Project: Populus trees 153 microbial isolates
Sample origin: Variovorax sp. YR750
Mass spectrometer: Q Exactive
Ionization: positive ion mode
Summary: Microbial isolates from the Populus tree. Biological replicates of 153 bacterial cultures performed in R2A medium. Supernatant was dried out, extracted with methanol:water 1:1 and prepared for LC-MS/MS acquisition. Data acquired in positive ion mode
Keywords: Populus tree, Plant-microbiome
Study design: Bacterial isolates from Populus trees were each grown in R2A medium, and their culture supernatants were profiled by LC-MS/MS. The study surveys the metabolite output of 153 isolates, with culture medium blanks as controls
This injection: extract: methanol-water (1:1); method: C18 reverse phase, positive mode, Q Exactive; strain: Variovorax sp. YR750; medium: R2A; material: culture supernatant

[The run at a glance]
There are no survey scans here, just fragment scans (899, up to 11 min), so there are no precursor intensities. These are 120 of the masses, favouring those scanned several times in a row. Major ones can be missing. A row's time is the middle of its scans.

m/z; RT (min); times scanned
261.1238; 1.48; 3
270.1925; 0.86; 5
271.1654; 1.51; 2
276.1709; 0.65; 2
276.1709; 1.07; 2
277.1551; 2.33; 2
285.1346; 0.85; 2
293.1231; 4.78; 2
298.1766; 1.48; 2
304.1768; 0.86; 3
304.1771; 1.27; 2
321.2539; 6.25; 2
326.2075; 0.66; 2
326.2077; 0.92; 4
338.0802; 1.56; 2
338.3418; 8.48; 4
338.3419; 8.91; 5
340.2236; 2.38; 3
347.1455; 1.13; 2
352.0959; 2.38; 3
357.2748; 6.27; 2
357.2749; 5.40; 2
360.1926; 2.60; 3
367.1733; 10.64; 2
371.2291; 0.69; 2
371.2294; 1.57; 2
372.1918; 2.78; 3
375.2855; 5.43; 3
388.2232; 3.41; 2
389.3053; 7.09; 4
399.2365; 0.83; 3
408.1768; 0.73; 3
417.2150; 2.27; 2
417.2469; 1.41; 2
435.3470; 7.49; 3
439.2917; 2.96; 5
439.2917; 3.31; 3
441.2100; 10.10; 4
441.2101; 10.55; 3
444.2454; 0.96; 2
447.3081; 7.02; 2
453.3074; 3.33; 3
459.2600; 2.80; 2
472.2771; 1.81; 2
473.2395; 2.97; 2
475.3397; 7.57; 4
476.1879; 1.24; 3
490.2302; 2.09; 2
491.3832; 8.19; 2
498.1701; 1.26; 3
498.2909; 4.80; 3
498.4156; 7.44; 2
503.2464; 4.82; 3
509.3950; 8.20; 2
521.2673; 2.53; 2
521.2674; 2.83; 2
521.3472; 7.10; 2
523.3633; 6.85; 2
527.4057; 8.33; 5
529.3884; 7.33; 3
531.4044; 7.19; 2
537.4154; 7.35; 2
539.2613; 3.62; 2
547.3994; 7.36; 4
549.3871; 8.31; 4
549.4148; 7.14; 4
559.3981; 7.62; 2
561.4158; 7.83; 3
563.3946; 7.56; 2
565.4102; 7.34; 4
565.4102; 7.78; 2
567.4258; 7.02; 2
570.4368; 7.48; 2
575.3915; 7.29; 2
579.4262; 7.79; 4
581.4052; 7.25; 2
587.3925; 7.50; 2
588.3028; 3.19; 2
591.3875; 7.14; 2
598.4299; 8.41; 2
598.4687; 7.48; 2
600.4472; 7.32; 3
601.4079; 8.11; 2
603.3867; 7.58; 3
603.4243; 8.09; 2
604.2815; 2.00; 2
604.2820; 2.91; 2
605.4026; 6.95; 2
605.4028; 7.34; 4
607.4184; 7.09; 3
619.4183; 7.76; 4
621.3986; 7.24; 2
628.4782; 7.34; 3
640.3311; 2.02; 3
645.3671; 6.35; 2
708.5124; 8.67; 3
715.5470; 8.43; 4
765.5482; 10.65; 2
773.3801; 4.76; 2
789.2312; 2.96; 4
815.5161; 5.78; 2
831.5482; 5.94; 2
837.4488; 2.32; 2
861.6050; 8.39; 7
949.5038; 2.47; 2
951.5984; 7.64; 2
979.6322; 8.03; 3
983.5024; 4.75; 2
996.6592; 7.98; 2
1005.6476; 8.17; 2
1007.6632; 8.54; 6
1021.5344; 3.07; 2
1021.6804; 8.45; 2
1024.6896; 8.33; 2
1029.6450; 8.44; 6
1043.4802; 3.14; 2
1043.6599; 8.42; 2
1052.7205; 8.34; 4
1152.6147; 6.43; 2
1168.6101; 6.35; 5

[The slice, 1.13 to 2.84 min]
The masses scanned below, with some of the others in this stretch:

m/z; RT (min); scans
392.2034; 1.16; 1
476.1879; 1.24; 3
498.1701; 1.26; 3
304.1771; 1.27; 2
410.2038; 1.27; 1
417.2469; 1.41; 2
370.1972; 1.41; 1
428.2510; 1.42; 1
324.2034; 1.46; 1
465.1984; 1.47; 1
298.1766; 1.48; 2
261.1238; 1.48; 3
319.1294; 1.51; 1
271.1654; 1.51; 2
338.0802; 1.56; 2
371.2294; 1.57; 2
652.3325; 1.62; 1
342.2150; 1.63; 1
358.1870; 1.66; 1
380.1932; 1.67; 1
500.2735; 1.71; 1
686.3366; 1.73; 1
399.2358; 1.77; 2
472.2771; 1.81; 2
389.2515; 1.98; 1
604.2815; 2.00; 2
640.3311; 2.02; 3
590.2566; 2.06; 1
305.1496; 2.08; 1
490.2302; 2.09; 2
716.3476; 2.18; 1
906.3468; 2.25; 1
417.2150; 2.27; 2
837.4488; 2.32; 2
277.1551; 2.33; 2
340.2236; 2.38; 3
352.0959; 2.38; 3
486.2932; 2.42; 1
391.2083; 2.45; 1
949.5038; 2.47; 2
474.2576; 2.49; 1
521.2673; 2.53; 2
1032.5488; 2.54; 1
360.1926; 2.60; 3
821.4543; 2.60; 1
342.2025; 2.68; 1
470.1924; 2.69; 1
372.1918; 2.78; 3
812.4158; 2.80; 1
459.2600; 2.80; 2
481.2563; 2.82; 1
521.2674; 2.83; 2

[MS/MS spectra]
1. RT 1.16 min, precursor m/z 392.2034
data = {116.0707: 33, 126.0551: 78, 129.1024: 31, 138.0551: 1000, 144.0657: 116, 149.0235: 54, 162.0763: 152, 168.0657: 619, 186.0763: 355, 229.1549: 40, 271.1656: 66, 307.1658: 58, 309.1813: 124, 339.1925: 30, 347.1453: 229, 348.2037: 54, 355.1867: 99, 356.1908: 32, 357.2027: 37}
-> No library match. Formula: undetermined. Precursor loses C2H7N to 347.1453. Small ions: 168.0657 C8H10NO3+, 162.0763 C6H12NO4+, 144.0657 C6H10NO3+, 138.0551 C7H8NO2+, 126.0551 C6H8NO2+.

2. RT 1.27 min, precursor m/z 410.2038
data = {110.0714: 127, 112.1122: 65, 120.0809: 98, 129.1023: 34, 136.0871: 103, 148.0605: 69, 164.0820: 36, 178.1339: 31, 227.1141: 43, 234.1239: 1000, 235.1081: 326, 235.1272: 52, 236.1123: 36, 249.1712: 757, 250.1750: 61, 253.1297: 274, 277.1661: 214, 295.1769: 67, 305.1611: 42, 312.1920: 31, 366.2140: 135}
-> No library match. Candidate ion formulas, none certain: C18H28N5O6+, score 0.29. Precursor loses CO2 to 366.2140. Small ions: 148.0605 C5H10NO4+, 136.0871 C7H10N3+, 120.0809 C8H10N+, 112.1122 C7H14N+, 110.0714 C5H8N3+.

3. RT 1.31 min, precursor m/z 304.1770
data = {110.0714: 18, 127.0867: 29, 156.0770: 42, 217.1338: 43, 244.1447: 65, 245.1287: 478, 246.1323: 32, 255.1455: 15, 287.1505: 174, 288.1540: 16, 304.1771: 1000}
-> Tentatively N=C(N)NCCCC1NC(=O)C(Cc2ccccc2)NC1=O or a related isomer (C15H21N5O2, [M+H]+). Class: Carboxylic acids and derivatives.
Peak assignments:
127.0867 C6H11N2O+ loss of C9H11N3O
156.0770 C6H10N3O2+ loss of C9H12N2
217.1338 C13H17N2O+ loss of C2H5N3O
244.1447 C14H18N3O+ loss of CH4N2O
245.1287 C14H17N2O2+ loss of CH5N3
287.1505 C15H19N4O2+ loss of NH3
304.1771 precursor

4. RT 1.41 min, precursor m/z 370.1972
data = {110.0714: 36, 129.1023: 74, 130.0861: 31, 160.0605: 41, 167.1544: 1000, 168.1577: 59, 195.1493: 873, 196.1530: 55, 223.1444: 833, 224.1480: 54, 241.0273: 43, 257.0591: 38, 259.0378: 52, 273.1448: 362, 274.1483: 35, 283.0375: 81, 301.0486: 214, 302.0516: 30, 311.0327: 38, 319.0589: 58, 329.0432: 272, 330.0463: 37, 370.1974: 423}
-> Likely formula C17H27N3O6 ([M+H]+, ion C17H28N3O6+).
Peak assignments:
129.1023 C6H13N2O+
160.0605 C6H10NO4+
167.1544 C10H19N2+
195.1493 C11H19N2O+ loss of C6H9NO5
223.1444 C12H19N2O2+ loss of C5H9NO4
273.1448 C12H21N2O5+ loss of C5H7NO
370.1974 precursor

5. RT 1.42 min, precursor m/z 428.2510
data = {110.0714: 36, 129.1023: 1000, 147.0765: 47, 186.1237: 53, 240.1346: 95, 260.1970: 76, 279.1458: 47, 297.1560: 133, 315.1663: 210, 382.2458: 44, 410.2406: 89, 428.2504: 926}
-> Likely formula C19H33N5O6 ([M+H]+, ion C19H34N5O6+).
Peak assignments:
129.1023 C6H13N2O+
147.0765 C5H11N2O3+
186.1237 C8H16N3O2+
240.1346 C11H18N3O3+ loss of C8H16N2O3
260.1970 C12H26N3O3+ loss of C7H8N2O3
279.1458 C13H19N4O3+ loss of C6H15NO3
297.1560 C13H21N4O4+ loss of C6H13NO2
315.1663 C13H23N4O5+ loss of C6H11NO
382.2458 C18H32N5O4+ loss of CH2O2
410.2406 C19H32N5O5+ loss of H2O
428.2504 precursor

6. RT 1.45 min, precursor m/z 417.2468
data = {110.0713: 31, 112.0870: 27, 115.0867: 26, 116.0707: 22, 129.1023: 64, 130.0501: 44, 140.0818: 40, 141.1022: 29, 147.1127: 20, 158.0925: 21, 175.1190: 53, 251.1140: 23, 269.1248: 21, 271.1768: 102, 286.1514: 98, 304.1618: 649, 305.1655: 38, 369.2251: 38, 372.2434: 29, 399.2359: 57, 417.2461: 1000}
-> Best ion formula, uncertain: C17H33N6O6+.
Peak assignments:
110.0713 C5H8N3+
112.0870 C5H10N3+
115.0867 C5H11N2O+
129.1023 C6H13N2O+
130.0501 C5H8NO3+
140.0818 C6H10N3O+
141.1022 C7H13N2O+
175.1190 C6H15N4O2+
271.1768 C12H23N4O3+ loss of C5H10N2O3
286.1514 C11H20N5O4+ loss of C6H13NO2
304.1618 C11H22N5O5+ loss of C6H11NO
369.2251 C16H29N6O4+ loss of CH4O2
399.2359 C17H31N6O5+ loss of H2O
417.2461 precursor

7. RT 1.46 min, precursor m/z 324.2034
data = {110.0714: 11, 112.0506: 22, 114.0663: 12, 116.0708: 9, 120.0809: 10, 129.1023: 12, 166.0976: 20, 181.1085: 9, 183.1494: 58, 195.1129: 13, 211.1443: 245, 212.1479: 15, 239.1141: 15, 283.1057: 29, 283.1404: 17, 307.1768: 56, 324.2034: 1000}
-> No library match. Candidate ion formulas, none certain: C15H26N5O3+, score 0.88. If right, neutral C15H25N5O3, [M+H]+. If C15H26N5O3+: fragment formulas: 307.1768 C15H23N4O3+, 239.1141 C10H15N4O3+, 211.1443 C11H19N2O2+, 195.1129 C10H15N2O2+, 183.1494 C10H19N2O+, 166.0976 C8H12N3O+, 129.1023 C6H13N2O+, 120.0809 C8H10N+, 114.0663 C4H8N3O+, 112.0506 C4H6N3O+, 110.0714 C5H8N3+. Precursor loses NH3 to 307.1768.

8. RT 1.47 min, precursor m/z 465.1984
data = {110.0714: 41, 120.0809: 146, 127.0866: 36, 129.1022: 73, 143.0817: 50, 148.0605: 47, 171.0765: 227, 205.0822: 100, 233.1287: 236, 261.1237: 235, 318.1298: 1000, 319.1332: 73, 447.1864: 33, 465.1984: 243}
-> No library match. Candidate ion formulas, none certain: C21H29N4O8+, score 0.74. If right, neutral C21H28N4O8, [M+H]+. If C21H29N4O8+: peaks explained: 318.1298 C12H20N3O7+, 261.1237 C14H17N2O3+, 233.1287 C13H17N2O2+, 205.0822 C7H13N2O5+, 171.0765 C7H11N2O3+, 148.0605 C5H10NO4+, 143.0817 C6H11N2O2+, 129.1022 C6H13N2O+, 120.0809 C8H10N+, 110.0714 C5H8N3+.

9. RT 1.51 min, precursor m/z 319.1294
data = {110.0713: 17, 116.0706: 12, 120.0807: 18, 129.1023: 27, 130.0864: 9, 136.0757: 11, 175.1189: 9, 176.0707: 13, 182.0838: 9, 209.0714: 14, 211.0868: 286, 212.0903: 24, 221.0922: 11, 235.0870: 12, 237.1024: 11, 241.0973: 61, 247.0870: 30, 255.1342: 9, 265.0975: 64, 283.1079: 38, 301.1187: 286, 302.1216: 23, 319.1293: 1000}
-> Best ion formula, uncertain: C16H19N2O5+.
Peak assignments:
116.0706 C5H10NO2+
120.0807 C8H10N+ loss of C8H9NO5
129.1023 C6H13N2O+ loss of C10H6O4
176.0707 C10H10NO2+ loss of C6H9NO3
209.0714 C13H9N2O+
211.0868 C13H11N2O+ loss of C3H8O4
235.0870 C15H11N2O+
241.0973 C14H13N2O2+ loss of C2H6O3
247.0870 C16H11N2O+
265.0975 C16H13N2O2+ loss of 3 H2O
283.1079 C16H15N2O3+ loss of 2 H2O
301.1187 C16H17N2O4+ loss of H2O
319.1293 precursor

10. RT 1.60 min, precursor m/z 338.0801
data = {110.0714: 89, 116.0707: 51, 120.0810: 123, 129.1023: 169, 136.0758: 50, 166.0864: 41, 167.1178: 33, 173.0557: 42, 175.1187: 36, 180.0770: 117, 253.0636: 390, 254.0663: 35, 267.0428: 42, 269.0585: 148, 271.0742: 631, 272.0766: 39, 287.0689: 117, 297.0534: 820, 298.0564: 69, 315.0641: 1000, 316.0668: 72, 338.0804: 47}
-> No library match. Formula: undetermined. Small ions: 136.0758 C8H10NO+, 129.1023 C6H13N2O+, 120.0810 C8H10N+, 116.0707 C5H10NO2+, 110.0714 C5H8N3+.

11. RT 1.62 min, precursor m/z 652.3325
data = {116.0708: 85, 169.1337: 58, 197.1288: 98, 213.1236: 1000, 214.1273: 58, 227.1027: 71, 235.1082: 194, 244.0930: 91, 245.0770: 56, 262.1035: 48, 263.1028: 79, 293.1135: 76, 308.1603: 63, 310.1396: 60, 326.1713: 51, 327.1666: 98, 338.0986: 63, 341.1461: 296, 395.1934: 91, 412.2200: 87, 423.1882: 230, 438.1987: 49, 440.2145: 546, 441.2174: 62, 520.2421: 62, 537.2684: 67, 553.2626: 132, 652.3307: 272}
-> Likely formula C29H45N7O10 ([M+H]+, ion C29H46N7O10+).
Peak assignments:
116.0708 C5H10NO2+
169.1337 C9H17N2O+
197.1288 C10H17N2O2+
213.1236 C10H17N2O3+
227.1027 C10H15N2O4+
235.1082 C12H15N2O3+
244.0930 C9H14N3O5+
245.0770 C9H13N2O6+
262.1035 C9H16N3O6+
263.1028 C13H15N2O4+
293.1135 C14H17N2O5+
308.1603 C15H22N3O4+
310.1396 C14H20N3O5+
326.1713 C15H24N3O5+
327.1666 C14H23N4O5+
341.1461 C14H21N4O6+
395.1934 C18H27N4O6+
412.2200 C18H30N5O6+
423.1882 C19H27N4O7+
438.1987 C19H28N5O7+
440.2145 C19H30N5O7+
553.2626 C24H37N6O9+ loss of C5H9NO
652.3307 precursor

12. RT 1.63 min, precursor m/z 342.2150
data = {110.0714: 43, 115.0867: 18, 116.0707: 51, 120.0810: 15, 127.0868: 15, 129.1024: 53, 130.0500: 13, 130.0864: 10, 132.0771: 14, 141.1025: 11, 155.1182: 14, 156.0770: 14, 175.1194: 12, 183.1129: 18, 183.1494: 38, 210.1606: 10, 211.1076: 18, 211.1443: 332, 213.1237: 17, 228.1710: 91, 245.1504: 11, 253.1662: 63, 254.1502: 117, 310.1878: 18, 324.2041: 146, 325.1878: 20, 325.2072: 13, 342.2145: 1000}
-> Best ion formula, uncertain: C15H28N5O4+.
Peak assignments:
110.0714 C5H8N3+
115.0867 C5H11N2O+
116.0707 C5H10NO2+
120.0810 C8H10N+
127.0868 C6H11N2O+
129.1024 C6H13N2O+
132.0771 C4H10N3O2+
155.1182 C8H15N2O+ loss of C7H13N3O3
156.0770 C6H10N3O2+ loss of C9H18N2O2
183.1129 C9H15N2O2+ loss of C6H13N3O2
183.1494 C10H19N2O+ loss of C5H9N3O3
211.1076 C10H15N2O3+ loss of C5H13N3O
211.1443 C11H19N2O2+ loss of C4H9N3O2
213.1237 C10H17N2O3+ loss of C5H11N3O
228.1710 C11H22N3O2+ loss of C4H6N2O2
253.1662 C12H21N4O2+ loss of C3H7NO2
254.1502 C12H20N3O3+ loss of C3H8N2O
310.1878 C14H24N5O3+ loss of CH4O
324.2041 C15H26N5O3+ loss of H2O
325.1878 C15H25N4O4+ loss of NH3
342.2145 precursor

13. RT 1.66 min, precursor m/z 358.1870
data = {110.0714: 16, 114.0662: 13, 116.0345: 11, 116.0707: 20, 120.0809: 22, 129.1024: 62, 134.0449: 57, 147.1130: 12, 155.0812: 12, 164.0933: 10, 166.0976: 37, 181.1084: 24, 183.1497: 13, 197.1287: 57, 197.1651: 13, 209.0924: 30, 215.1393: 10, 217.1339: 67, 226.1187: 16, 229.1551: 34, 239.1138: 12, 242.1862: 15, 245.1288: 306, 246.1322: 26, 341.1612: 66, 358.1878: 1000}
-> Best ion formula, uncertain: C18H24N5O3+. This scan alone may not settle the call.
Peak assignments:
110.0714 C5H8N3+
114.0662 C4H8N3O+
116.0707 C5H10NO2+
120.0809 C8H10N+
129.1024 C6H13N2O+
147.1130 C6H15N2O2+
166.0976 C8H12N3O+ loss of C10H12N2O2
181.1084 C8H13N4O+ loss of C10H11NO2
183.1497 C10H19N2O+ loss of C8H5N3O2
197.1287 C10H17N2O2+ loss of C8H7N3O
209.0924 C10H13N2O3+ loss of C8H11N3
217.1339 C13H17N2O+ loss of C5H7N3O2
226.1187 C10H16N3O3+ loss of C8H8N2
245.1288 C14H17N2O2+ loss of C4H7N3O
341.1612 C18H21N4O3+ loss of NH3
358.1878 precursor

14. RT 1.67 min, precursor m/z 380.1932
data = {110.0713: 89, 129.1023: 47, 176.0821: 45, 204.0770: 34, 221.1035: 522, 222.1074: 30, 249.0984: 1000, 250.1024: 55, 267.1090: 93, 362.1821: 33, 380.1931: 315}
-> Likely formula C17H25N5O5 ([M+H]+, ion C17H26N5O5+). Class: Polypeptides.
Peak assignments:
110.0713 C5H8N3+
129.1023 C6H13N2O+
176.0821 C9H10N3O+
221.1035 C10H13N4O2+ loss of C7H13NO3
249.0984 C11H13N4O3+ loss of C6H13NO2
267.1090 C11H15N4O4+ loss of C6H11NO
380.1931 precursor

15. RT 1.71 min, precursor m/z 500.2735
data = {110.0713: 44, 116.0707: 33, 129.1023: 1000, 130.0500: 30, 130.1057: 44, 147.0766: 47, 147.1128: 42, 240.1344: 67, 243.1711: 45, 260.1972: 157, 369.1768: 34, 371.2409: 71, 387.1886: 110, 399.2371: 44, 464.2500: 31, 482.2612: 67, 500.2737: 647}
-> Best ion formula, uncertain: C22H38N5O8+.
Peak assignments:
110.0713 C5H8N3+
129.1023 C6H13N2O+
147.0766 C5H11N2O3+
147.1128 C6H15N2O2+
240.1344 C11H18N3O3+
243.1711 C12H23N2O3+
260.1972 C12H26N3O3+
387.1886 C16H27N4O7+ loss of C6H11NO
482.2612 C22H36N5O7+ loss of H2O
500.2737 precursor

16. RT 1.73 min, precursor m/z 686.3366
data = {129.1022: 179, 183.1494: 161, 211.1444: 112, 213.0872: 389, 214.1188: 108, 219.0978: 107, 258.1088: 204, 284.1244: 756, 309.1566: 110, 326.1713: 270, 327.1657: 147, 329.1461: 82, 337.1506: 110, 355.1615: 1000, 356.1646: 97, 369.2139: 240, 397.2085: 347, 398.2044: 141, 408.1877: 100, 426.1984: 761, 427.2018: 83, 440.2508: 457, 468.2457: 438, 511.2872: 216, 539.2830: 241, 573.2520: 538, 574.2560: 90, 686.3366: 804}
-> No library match. Formula: undetermined. Small ions: 129.1022 C6H13N2O+.

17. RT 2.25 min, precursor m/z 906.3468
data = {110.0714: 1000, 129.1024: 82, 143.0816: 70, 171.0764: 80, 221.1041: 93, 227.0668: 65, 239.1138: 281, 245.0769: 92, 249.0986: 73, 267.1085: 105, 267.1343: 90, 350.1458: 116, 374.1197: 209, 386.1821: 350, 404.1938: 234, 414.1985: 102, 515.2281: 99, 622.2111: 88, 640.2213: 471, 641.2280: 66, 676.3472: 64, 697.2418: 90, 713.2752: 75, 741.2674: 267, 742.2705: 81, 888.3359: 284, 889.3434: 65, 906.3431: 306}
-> Likely formula C38H51N9O17 ([M+H]+, ion C38H52N9O17+).
Peak assignments:
110.0714 C5H8N3+
129.1024 C6H13N2O+
143.0816 C6H11N2O2+
171.0764 C7H11N2O3+
221.1041 C10H13N4O2+
239.1138 C10H15N4O3+
245.0769 C9H13N2O6+
249.0986 C11H13N4O3+
267.1343 C13H19N2O4+
641.2280 C22H37N6O16+
697.2418 C27H37N8O14+
741.2674 C29H41N8O15+ loss of C9H11NO2
888.3359 C38H50N9O16+ loss of H2O
906.3431 precursor

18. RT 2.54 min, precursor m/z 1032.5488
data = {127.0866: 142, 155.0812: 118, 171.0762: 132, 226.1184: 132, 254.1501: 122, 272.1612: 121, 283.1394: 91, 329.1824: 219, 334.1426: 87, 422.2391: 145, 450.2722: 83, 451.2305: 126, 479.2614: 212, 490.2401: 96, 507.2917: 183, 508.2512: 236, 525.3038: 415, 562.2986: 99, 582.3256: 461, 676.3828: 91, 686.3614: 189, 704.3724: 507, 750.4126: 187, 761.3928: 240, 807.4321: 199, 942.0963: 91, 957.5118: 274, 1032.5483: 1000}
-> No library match. Formula: undetermined. Small ions: 171.0762 C7H11N2O3+, 127.0866 C6H11N2O+.

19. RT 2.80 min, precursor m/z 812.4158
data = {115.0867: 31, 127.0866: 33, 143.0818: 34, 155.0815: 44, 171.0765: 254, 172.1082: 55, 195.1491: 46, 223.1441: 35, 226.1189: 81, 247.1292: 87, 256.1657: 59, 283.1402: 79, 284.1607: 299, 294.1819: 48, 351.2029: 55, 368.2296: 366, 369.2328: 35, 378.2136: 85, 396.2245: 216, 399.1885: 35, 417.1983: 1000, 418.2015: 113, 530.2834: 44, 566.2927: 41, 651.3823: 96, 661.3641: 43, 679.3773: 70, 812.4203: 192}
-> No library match. Formula: undetermined. Small ions: 172.1082 C7H14N3O2+, 171.0765 C7H11N2O3+.

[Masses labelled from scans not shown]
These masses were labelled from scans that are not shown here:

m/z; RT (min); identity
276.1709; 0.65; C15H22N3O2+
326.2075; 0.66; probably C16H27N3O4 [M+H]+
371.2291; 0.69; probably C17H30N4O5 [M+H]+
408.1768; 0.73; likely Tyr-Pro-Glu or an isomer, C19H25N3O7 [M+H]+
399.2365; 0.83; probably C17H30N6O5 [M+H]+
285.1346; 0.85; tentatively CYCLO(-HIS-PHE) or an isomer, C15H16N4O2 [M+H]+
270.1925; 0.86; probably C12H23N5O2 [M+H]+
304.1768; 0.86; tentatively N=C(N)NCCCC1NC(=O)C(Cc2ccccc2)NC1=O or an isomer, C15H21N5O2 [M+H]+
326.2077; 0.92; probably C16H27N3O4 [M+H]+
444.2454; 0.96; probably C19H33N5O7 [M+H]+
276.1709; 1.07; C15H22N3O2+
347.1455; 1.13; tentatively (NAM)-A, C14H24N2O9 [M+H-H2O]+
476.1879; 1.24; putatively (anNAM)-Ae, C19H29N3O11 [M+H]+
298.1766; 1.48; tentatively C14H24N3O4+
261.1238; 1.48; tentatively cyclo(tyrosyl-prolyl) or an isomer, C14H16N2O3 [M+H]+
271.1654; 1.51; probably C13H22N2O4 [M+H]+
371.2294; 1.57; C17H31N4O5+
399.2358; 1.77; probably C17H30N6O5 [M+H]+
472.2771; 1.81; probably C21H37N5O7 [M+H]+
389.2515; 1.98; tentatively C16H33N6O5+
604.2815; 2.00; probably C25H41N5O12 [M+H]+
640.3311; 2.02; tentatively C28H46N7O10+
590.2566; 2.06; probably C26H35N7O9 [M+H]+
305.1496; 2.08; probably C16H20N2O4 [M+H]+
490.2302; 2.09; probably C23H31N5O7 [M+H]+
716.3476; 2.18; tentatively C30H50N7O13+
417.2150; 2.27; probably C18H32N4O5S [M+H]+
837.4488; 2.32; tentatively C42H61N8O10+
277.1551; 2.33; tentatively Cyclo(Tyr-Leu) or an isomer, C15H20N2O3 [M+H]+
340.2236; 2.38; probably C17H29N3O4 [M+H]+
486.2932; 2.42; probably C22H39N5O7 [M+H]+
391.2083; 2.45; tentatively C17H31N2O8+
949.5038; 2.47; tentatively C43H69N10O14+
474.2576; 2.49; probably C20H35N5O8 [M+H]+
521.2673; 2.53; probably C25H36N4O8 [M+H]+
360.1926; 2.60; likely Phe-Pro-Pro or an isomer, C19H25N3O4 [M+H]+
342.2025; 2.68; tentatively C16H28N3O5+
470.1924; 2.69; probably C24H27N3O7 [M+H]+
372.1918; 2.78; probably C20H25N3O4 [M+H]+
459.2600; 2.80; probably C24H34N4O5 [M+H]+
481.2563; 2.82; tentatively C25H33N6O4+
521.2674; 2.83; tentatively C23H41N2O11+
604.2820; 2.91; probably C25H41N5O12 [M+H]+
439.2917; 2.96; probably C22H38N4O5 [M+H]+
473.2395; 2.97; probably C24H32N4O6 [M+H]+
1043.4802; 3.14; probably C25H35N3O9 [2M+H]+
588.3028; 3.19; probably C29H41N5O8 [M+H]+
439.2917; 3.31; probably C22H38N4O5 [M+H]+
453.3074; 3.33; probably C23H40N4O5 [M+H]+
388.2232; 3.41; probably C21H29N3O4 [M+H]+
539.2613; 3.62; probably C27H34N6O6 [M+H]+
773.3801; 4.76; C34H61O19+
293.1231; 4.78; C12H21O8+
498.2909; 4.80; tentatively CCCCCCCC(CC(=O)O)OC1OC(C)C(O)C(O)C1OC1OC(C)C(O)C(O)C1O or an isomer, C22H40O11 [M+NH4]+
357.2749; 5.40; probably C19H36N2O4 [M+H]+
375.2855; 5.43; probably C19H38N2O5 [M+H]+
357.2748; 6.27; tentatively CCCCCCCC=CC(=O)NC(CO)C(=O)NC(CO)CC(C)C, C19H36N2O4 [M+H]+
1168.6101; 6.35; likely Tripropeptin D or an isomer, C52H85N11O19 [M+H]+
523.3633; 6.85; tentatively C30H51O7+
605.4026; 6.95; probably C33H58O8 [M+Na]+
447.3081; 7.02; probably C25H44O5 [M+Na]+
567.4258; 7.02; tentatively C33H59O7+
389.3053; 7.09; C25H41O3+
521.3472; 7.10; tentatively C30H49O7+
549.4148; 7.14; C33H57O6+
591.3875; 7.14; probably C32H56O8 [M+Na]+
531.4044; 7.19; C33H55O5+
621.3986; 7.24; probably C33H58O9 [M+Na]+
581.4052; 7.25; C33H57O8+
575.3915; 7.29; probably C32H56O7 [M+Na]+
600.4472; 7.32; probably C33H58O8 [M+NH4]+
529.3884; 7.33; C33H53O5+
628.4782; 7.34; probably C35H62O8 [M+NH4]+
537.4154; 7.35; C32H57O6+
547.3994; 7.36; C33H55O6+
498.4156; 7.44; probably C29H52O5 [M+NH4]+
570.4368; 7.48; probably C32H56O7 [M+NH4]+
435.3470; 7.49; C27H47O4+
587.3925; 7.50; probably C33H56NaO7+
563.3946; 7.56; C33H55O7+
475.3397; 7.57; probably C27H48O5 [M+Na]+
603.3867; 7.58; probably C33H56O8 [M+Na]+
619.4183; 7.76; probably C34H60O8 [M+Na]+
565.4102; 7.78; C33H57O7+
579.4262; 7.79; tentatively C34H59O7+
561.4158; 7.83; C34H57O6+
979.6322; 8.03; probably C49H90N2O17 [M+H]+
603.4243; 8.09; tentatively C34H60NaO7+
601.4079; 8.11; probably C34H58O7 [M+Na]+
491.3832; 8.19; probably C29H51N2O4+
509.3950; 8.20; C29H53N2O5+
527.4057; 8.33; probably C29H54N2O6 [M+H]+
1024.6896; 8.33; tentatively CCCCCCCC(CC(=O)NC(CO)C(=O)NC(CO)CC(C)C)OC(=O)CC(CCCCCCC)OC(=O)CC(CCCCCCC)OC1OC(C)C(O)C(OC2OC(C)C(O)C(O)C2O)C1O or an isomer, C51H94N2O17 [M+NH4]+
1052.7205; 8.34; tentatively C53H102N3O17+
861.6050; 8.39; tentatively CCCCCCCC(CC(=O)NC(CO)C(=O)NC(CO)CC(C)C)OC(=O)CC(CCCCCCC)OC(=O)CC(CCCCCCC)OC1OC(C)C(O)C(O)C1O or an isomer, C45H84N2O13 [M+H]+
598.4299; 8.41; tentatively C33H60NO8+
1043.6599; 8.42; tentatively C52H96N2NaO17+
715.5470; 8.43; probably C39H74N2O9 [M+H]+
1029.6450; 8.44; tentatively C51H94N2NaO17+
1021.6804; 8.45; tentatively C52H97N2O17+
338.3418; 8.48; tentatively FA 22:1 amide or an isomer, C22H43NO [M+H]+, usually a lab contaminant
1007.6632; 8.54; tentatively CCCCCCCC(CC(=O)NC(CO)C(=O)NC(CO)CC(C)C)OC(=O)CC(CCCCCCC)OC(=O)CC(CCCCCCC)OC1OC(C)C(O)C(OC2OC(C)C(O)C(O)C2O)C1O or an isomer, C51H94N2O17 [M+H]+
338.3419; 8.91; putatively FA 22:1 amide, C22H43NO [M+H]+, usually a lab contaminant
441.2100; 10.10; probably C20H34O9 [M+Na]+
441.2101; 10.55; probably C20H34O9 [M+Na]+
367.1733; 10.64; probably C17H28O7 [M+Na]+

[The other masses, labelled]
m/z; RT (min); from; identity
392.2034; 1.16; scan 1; no label
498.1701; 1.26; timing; probably [M+Na]+ of the molecule that gives 476.1879 (putatively (anNAM)-Ae)
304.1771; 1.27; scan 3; tentatively N=C(N)NCCCC1NC(=O)C(Cc2ccccc2)NC1=O or an isomer, C15H21N5O2 [M+H]+
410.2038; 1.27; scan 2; no label
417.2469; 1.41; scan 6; tentatively C17H33N6O6+
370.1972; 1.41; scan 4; probably C17H27N3O6 [M+H]+
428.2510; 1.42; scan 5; probably C19H33N5O6 [M+H]+
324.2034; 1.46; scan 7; no label
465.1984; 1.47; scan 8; no label
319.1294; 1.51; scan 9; tentatively C16H19N2O5+
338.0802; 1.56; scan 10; no label
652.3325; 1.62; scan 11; probably C29H45N7O10 [M+H]+
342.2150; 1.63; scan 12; tentatively C15H28N5O4+
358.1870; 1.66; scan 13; tentatively C18H24N5O3+
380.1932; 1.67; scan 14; probably C17H25N5O5 [M+H]+
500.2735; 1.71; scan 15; tentatively C22H38N5O8+
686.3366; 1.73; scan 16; no label
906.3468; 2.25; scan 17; probably C38H51N9O17 [M+H]+
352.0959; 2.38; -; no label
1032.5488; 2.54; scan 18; no label
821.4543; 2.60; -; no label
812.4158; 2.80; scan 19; no label
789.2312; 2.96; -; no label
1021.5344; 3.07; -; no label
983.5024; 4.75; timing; probably [2M+Na]+ of the molecule that gives 498.2909 (C22H40O11)
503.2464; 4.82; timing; probably [M+Na]+ of the molecule that gives 498.2909 (C22H40O11)
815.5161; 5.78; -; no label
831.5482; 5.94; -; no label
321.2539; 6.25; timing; probably [M+H-2H2O]+ of the molecule that gives 357.2748 (tentatively CCCCCCCC=CC(=O)NC(CO)C(=O)NC(CO)CC(C)C)
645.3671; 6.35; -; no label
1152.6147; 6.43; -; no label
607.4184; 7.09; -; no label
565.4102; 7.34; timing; probably [M+H-H2O]+ of the molecule that gives 600.4472 (C33H58O8)
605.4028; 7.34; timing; probably [M+Na]+ of the molecule that gives 600.4472 (C33H58O8)
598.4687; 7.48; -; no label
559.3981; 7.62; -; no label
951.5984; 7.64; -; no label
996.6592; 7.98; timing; probably [M+NH4]+ of the molecule that gives 979.6322 (C49H90N2O17)
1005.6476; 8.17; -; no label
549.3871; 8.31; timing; probably [M+Na]+ of the molecule that gives 527.4057 (C29H54N2O6)
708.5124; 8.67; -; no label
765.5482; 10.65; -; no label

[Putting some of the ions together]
- At 1.24 min, 2 masses probably come from one molecule, putatively (anNAM)-Ae (C19H29N3O11): 476.1879 [M+H]+ and 498.1701 [M+Na]+.
- At 4.80 min, 3 masses probably come from one molecule, tentatively CCCCCCCC(CC(=O)O)OC1OC(C)C(O)C(O)C1OC1OC(C)C(O)C(O)C1O or an isomer (C22H40O11): 498.2909 [M+NH4]+, 503.2464 [M+Na]+ and 983.5024 [2M+Na]+.
- At 6.27 min, 2 masses probably come from one molecule, tentatively CCCCCCCC=CC(=O)NC(CO)C(=O)NC(CO)CC(C)C (C19H36N2O4): 357.2748 [M+H]+ and 321.2539 [M+H-2H2O]+.
- At 7.32 min, 3 masses probably come from one molecule, C33H58O8: 600.4472 [M+NH4]+, 605.4028 [M+Na]+ and 565.4102 [M+H-H2O]+.
- At 8.03 min, 2 masses probably come from one molecule, C49H90N2O17: 979.6322 [M+H]+ and 996.6592 [M+NH4]+.
- At 8.33 min, 2 masses probably come from one molecule, C29H54N2O6: 527.4057 [M+H]+ and 549.3871 [M+Na]+.